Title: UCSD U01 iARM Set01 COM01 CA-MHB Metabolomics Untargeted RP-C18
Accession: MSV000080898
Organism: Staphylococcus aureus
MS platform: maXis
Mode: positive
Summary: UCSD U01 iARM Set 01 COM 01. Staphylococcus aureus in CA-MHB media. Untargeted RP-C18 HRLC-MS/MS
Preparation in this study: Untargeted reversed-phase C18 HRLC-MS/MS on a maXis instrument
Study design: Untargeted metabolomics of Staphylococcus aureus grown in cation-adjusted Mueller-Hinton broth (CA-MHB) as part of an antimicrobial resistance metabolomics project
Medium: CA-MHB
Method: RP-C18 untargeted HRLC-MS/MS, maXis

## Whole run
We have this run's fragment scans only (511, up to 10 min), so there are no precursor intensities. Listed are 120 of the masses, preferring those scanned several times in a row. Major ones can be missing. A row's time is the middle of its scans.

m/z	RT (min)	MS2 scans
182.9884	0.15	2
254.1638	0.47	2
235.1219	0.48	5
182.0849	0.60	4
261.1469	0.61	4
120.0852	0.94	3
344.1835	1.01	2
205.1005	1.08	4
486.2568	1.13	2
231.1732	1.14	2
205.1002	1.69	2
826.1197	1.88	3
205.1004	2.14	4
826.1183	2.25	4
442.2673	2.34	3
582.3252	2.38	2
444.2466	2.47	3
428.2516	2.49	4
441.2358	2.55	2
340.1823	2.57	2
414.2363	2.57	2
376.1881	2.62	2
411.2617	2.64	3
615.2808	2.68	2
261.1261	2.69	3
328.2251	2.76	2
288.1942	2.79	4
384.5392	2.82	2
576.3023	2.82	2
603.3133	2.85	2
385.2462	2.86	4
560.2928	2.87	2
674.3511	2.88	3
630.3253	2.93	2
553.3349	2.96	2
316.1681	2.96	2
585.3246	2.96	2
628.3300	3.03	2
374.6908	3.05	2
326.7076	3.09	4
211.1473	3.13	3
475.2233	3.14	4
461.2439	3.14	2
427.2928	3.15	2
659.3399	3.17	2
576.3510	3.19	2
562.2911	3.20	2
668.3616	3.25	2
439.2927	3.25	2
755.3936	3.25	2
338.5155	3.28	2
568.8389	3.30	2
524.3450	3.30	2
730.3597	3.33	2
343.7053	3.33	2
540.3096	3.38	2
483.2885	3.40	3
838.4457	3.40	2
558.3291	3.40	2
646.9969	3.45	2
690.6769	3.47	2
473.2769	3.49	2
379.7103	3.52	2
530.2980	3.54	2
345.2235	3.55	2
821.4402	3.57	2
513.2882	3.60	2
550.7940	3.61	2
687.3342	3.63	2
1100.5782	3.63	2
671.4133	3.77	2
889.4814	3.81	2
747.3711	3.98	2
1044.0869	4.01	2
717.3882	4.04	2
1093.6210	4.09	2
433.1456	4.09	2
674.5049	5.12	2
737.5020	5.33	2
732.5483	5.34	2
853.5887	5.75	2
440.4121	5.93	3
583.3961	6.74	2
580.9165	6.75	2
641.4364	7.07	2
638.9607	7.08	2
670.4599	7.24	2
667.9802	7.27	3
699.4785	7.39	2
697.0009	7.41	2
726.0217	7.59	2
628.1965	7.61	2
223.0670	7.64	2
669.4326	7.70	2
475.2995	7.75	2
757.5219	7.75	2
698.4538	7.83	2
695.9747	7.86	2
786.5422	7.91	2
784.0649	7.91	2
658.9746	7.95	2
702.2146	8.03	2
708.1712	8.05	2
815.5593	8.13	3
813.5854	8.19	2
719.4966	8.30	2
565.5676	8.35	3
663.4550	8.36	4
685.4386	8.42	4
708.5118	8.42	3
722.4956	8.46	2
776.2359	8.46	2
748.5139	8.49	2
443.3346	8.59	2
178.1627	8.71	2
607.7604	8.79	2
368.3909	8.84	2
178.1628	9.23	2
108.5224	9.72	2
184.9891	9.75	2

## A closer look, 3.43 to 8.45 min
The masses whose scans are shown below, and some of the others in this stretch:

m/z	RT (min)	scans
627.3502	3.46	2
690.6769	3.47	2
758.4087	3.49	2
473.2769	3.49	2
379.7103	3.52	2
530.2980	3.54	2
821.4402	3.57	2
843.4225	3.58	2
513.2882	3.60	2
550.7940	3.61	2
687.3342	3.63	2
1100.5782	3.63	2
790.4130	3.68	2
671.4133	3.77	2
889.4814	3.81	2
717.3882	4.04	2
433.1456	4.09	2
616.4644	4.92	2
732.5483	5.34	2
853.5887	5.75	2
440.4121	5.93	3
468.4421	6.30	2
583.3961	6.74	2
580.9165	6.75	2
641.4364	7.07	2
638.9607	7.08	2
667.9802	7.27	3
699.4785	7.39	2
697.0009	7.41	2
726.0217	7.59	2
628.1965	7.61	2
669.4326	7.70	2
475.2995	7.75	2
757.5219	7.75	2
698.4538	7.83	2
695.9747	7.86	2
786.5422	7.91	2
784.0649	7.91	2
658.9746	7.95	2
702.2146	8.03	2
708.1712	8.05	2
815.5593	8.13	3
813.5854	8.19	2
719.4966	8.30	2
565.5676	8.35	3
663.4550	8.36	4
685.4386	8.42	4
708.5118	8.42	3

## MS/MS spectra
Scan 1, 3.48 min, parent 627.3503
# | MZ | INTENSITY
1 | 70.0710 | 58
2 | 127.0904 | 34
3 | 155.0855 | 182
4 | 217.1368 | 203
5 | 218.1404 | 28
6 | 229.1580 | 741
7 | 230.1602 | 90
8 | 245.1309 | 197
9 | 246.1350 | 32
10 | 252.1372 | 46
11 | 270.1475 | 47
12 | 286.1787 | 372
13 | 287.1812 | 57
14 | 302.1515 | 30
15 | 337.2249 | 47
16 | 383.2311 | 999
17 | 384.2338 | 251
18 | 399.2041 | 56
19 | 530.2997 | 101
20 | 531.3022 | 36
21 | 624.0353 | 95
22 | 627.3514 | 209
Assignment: Likely Isoleucine, L-prolyl-phenylalanyl-prolylglycyl-prolyl-, CCC(C)C(NC(=O)C1CCCN1C(=O)CNC(=O)C1CCCN1C(=O)C(Cc1ccccc1)NC(=O)C1CCCN1)C(=O)O or a close isomer (C32H46N6O7, [M+H]+). Estimated probability 0.70. Class: Polypeptides.
Peak formulas, by exact mass: 155.0855: C12H11+; 229.1580: C16H21O+; 245.1309: C19H17+; 399.2041: C21H27N4O4+; 530.2997: C27H40N5O6+ (C5H7NO lost); 627.3514: C32H47N6O7+ (precursor)

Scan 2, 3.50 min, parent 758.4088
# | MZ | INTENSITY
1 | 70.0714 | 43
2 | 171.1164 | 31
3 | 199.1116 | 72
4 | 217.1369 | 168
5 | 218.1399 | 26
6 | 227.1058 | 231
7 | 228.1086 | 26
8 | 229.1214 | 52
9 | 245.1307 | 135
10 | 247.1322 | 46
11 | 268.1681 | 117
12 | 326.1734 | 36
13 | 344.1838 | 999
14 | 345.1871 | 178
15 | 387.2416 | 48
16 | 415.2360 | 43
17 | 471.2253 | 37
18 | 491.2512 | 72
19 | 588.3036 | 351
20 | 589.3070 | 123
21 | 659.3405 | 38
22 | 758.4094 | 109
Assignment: C37H56N7O10+; most likely C37H55N7O10 as [M+H]+. No structure assigned. Estimated probability 0.88.
Peak formulas, by exact mass: 199.1116: C14H15O+; 245.1307: C19H17+; 758.4094: C37H56N7O10+ (precursor)
Chance of each structure for C37H55N7O10 [M+H]+: 0.22 CC(NC(=O)C(N)C(C)C)C(=O)N1CCCC1C(=O)NC(Cc1ccccc1)C(=O)N1CCCC1C(=O)NC(CCC(=O)O)C(=O)NC(C(=O)O)C(C)C (in silico); 0.78 none of these

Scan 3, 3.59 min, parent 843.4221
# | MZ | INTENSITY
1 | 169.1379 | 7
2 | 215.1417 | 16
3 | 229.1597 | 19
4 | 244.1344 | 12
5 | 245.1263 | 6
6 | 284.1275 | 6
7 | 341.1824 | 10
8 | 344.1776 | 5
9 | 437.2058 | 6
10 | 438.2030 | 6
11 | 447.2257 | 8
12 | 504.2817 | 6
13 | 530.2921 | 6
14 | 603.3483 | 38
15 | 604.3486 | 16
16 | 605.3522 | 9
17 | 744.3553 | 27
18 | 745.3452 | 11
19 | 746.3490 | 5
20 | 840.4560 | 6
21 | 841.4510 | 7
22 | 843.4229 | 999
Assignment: C38H60N8NaO12+; most likely C38H60N8O12 as [M+Na]+. No structure assigned. Another ion of the same compound would help confirm this. Estimated probability 0.78.
Peak formulas, by exact mass: 229.1597: C16H21O+; 244.1344: C15H18NO2+; 843.4229: C38H60N8NaO12+ (precursor)

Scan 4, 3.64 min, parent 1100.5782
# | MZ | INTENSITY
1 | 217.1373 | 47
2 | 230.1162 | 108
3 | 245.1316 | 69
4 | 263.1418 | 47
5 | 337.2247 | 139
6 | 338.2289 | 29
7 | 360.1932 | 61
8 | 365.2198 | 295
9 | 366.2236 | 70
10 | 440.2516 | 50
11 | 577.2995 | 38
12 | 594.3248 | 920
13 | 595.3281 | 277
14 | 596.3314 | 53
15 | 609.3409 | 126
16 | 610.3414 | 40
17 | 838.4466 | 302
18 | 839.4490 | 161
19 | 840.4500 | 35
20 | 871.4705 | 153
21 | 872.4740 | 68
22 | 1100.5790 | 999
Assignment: Composition C55H78N11O13+; not identified further. Estimated probability 0.98. Class: Carboxylic acids and derivatives.

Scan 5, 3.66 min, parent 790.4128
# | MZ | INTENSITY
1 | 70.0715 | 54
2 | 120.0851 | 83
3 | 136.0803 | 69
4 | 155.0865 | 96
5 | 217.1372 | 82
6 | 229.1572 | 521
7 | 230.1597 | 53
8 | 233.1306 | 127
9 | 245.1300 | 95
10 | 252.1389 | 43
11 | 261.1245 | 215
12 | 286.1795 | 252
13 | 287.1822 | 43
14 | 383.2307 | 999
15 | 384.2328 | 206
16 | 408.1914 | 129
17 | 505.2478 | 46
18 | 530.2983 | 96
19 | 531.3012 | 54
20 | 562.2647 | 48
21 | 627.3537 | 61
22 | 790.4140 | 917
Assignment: Likely CCC(C)C(NC(=O)C1CCCN1C(=O)CNC(=O)C1CCCN1C(=O)C(Cc1ccccc1)NC(=O)C1CCCN1C(=O)C(N)Cc1ccc(O)cc1)C(=O)O or a close isomer (C41H55N7O9, [M+H]+). Estimated probability 0.72.
Peak formulas, by exact mass: 155.0865: C12H11+; 245.1300: C14H17N2O2+; 252.1389: C17H18NO+; 261.1245: C14H17N2O3+; 790.4140: C41H56N7O9+ (precursor)

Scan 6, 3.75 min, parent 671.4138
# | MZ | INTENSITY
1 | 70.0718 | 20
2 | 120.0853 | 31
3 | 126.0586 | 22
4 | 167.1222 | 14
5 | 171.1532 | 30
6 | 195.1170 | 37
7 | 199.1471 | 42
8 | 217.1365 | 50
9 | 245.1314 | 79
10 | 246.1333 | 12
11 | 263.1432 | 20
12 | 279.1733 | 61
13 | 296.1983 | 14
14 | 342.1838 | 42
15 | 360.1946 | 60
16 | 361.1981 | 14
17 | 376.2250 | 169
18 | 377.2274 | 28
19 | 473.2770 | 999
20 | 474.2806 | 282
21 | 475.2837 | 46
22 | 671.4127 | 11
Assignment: [M+H]+ of C35H54N6O7; a weak lead is CC(C)CC(NC(=O)C(Cc1ccccc1)NC(=O)C1CCCN1C(=O)C1CCCN1C(=O)C(NC(=O)C(N)C(C)C)C(C)C)C(=O)O or something close to it. Estimated probability 0.58. Class: Polypeptides.
Peak formulas, by exact mass: 199.1471: C15H19+; 245.1314: C19H17+; 473.2770: C25H37N4O5+ (C10H18N2O2 lost); 671.4127: C35H55N6O7+ (precursor)

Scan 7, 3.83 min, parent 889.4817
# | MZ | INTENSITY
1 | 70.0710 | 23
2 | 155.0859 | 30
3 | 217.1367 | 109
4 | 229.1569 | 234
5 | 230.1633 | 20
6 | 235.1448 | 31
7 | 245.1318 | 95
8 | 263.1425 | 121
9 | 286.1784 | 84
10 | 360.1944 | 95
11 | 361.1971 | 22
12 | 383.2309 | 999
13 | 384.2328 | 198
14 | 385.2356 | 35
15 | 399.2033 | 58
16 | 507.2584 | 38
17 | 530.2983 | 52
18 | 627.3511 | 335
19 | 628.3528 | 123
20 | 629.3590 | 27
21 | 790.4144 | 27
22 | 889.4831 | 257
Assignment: [M+H]+ of C46H64N8O10; a weak lead is CCC(C)C(NC(=O)C1CCCN1C(=O)CNC(=O)C1CCCN1C(=O)C(Cc1ccccc1)NC(=O)C1CCCN1C(=O)C(Cc1ccc(O)cc1)NC(=O)C(N)C(C)C)C(=O)O or something close to it. Estimated probability 0.51. Class: Carboxylic acids and derivatives.
Peak formulas, by exact mass: 263.1425: C19H19O+; 889.4831: C46H65N8O10+ (precursor)
Chance of each structure for C46H64N8O10 [M+H]+: 0.38 CCC(C)C(NC(=O)C1CCCN1C(=O)CNC(=O)C1CCCN1C(=O)C(Cc1ccccc1)NC(=O)C1CCCN1C(=O)C(Cc1ccc(O)cc1)NC(=O)C(N)C(C)C)C(=O)O; 0.62 none of these

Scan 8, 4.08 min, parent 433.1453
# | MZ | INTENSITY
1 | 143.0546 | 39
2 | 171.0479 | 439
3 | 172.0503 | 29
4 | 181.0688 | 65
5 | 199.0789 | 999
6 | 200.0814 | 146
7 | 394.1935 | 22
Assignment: Likely CCOc1ccc2ccccc2c1C(=O)NC(C(=O)O)C1NC(C(=O)O)C(C)(C)S1 (C21H24N2O6S, [M+H]+). Estimated probability 0.70.
Peak formulas, by exact mass: 171.0479: C8H11O2S+; 181.0688: C10H13OS+; 199.0789: C10H15O2S+
Chance of each structure for C21H24N2O6S [M+H]+: 0.70 CCOc1ccc2ccccc2c1C(=O)NC(C(=O)O)C1NC(C(=O)O)C(C)(C)S1; 0.30 none of these

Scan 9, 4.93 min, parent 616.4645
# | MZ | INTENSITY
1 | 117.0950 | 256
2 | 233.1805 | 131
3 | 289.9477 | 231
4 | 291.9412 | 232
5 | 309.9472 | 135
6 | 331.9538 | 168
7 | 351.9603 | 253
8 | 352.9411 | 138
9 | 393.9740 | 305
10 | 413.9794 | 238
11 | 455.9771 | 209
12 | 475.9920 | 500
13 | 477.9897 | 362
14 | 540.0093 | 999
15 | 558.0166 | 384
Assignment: Composition C30H66NO11+; not identified further. This scan alone may not settle the call. Much of the strong signal is not assigned to this ion.

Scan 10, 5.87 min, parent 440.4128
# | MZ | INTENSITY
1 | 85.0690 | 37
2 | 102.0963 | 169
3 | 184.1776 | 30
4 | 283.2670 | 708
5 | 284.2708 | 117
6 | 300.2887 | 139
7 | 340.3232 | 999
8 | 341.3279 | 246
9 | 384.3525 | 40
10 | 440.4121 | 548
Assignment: C27H54NO3+; most likely C27H53NO3 as [M+H]+. No structure assigned.

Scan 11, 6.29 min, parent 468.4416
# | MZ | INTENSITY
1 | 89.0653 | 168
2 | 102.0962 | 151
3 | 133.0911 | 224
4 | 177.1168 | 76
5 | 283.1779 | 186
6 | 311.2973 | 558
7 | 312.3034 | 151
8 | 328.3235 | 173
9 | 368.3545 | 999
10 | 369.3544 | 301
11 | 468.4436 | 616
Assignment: [M+H]+ of C29H57NO3; a weak lead is CCCCCCCCCCCCCCCCCC(=O)OCCN1C(C)(C)CC(O)CC1(C)C or something close to it. Estimated probability 0.60.
Peak formulas, by exact mass: 311.2973: C20H39O2+ (C9H19NO lost); 328.3235: C20H42NO2+ (C9H16O lost); 368.3545: C23H46NO2+ (C6H12O lost); 369.3544: C27H45+; 468.4436: C29H58NO3+ (precursor)

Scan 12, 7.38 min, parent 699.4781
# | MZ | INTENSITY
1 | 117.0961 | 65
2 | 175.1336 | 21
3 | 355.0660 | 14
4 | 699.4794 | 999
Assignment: Likely siloxane background ion. This scan alone may not settle the call. Estimated probability 0.77.

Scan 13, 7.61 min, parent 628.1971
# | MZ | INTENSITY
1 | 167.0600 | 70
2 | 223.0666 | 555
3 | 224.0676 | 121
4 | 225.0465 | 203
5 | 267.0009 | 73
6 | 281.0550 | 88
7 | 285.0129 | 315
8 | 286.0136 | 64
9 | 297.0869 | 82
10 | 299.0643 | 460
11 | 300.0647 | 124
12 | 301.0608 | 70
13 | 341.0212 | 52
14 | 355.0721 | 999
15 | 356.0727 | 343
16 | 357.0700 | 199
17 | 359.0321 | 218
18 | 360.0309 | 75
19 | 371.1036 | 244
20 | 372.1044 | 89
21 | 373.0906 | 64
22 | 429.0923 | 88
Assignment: Likely siloxane background ion. Estimated probability 0.95.

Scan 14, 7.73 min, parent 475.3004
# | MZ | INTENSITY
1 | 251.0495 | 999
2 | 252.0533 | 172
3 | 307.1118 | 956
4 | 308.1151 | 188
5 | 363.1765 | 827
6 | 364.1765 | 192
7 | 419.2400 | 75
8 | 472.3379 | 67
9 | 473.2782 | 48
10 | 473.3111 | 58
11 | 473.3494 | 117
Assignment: C28H44O4P+; most likely C28H43O4P as [M+H]+. No structure assigned.

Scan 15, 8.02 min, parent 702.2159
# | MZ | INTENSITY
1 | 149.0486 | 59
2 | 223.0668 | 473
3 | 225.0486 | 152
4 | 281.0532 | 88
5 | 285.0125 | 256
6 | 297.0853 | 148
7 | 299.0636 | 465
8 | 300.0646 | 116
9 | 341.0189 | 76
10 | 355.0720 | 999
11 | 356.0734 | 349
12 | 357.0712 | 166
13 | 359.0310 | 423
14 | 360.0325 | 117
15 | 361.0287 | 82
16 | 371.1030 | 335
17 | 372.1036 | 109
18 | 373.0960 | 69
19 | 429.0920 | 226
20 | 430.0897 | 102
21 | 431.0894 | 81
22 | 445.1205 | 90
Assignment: Likely siloxane background ion. Estimated probability 0.95.

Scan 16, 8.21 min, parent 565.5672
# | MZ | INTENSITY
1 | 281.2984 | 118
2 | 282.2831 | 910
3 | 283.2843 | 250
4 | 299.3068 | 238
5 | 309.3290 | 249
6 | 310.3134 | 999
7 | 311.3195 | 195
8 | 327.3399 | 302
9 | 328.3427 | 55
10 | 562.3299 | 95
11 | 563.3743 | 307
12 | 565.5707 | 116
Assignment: Tentative composition C36H73N2O2+. This scan alone may not settle the call.

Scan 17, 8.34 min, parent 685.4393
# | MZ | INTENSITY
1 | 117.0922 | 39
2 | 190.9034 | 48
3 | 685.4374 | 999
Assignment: Composition C42H63NaO4P+; not identified further. Another ion of the same compound would help confirm this.

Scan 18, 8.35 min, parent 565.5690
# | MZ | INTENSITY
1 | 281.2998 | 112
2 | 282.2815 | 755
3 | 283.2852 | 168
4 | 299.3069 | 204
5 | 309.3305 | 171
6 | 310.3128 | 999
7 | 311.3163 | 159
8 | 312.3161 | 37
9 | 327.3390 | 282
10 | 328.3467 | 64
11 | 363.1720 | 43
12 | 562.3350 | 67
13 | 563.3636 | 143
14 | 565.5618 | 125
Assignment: Likely N-[2-(hexadecanoylamino)ethyl]octadecanamide, CCCCCCCCCCCCCCCCCC(=O)NCCNC(=O)CCCCCCCCCCCCCCC or a close isomer (C36H72N2O2, [M+H]+). Estimated probability 0.73. Class: Fatty Acyls.
Peak formulas, by exact mass: 282.2815: C18H36NO+; 299.3069: C18H39N2O+; 310.3128: C20H40NO+; 327.3390: C20H43N2O+; 565.5618: C36H73N2O2+ (precursor)

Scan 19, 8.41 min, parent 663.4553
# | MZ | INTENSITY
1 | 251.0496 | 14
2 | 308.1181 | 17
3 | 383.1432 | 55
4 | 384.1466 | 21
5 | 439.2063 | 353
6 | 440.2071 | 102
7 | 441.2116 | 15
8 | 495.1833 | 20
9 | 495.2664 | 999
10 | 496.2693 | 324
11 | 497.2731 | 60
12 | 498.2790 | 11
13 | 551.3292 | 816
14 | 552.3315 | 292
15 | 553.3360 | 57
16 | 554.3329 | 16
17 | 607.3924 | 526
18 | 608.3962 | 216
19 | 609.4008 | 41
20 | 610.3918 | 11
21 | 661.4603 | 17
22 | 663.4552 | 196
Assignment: Putatively Tris(2,4-di-tert-butylphenyl)phosphate (C42H63O4P, [M+H]+): CC(C)(C)c1cc(C(C)(C)C)ccc1OP(=O)(Oc1ccc(C(C)(C)C)cc1C(C)(C)C)Oc1ccc(C(C)(C)C)cc1C(C)(C)C. Class: Organic phosphoric acids and derivatives.
Peak formulas, by exact mass: 383.1432: C22H24O4P+; 439.2063: C26H32O4P+; 495.2664: C30H40O4P+ (C12H24 lost); 551.3292: C34H48O4P+ (C8H16 lost); 607.3924: C38H56O4P+ (C4H8 lost); 663.4552: C42H64O4P+ (precursor)

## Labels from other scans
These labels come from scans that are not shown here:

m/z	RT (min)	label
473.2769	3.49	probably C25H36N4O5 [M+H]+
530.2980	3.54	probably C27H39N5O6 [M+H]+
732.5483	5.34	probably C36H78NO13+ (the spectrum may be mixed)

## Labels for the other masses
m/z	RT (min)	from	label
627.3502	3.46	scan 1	likely Isoleucine, L-prolyl-phenylalanyl-prolylglycyl-prolyl- or an isomer, C32H46N6O7 [M+H]+
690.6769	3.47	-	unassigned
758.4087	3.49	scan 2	probably C37H55N7O10 [M+H]+
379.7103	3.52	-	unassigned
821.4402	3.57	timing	probably [M+H]+ of the molecule that gives 843.4225 (C38H60N8O12)
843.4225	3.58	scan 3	probably C38H60N8O12 [M+Na]+
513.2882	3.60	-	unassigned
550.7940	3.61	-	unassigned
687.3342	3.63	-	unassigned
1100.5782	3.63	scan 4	C55H78N11O13+
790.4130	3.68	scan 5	likely CCC(C)C(NC(=O)C1CCCN1C(=O)CNC(=O)C1CCCN1C(=O)C(Cc1ccccc1)NC(=O)C1CCCN1C(=O)C(N)Cc1ccc(O)cc1)C(=O)O or an isomer, C41H55N7O9 [M+H]+
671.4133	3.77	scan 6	tentatively CC(C)CC(NC(=O)C(Cc1ccccc1)NC(=O)C1CCCN1C(=O)C1CCCN1C(=O)C(NC(=O)C(N)C(C)C)C(C)C)C(=O)O or an isomer, C35H54N6O7 [M+H]+
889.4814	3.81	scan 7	tentatively CCC(C)C(NC(=O)C1CCCN1C(=O)CNC(=O)C1CCCN1C(=O)C(Cc1ccccc1)NC(=O)C1CCCN1C(=O)C(Cc1ccc(O)cc1)NC(=O)C(N)C(C)C)C(=O)O or an isomer, C46H64N8O10 [M+H]+
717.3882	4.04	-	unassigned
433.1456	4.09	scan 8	likely CCOc1ccc2ccccc2c1C(=O)NC(C(=O)O)C1NC(C(=O)O)C(C)(C)S1, C21H24N2O6S [M+H]+
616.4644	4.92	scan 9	probably C30H66NO11+ (the spectrum may be mixed)
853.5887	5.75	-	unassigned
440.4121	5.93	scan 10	probably C27H53NO3 [M+H]+
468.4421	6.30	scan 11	tentatively CCCCCCCCCCCCCCCCCC(=O)OCCN1C(C)(C)CC(O)CC1(C)C or an isomer, C29H57NO3 [M+H]+, usually a lab contaminant
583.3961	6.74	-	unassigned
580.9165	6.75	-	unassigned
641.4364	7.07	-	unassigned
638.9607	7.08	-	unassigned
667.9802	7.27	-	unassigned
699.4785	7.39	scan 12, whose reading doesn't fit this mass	unassigned
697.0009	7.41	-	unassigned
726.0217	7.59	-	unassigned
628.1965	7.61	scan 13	probably a siloxane background ion
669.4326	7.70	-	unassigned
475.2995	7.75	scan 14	probably C28H43O4P [M+H]+
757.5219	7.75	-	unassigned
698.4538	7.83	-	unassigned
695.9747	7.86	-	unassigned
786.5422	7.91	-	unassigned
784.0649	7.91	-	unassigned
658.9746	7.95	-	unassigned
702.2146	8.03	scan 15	probably a siloxane background ion
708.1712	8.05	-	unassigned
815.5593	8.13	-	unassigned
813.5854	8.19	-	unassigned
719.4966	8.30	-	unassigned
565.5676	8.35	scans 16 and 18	likely N-[2-(hexadecanoylamino)ethyl]octadecanamide or an isomer, C36H72N2O2 [M+H]+, usually a lab contaminant
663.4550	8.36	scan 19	putatively Tris(2,4-di-tert-butylphenyl)phosphate, C42H63O4P [M+H]+, usually a lab contaminant
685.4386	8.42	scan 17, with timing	probably [M+Na]+ of the molecule that gives 663.4550 (putatively Tris(2,4-di-tert-butylphenyl)phosphate), usually a lab contaminant
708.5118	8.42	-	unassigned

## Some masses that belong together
- At 3.58 min, 2 masses probably come from one molecule, C38H60N8O12: 843.4225 [M+Na]+ and 821.4402 [M+H]+.
- At 8.36 min, 2 masses probably come from one molecule, putatively Tris(2,4-di-tert-butylphenyl)phosphate (C42H63O4P), usually a lab contaminant: 663.4550 [M+H]+ and 685.4386 [M+Na]+.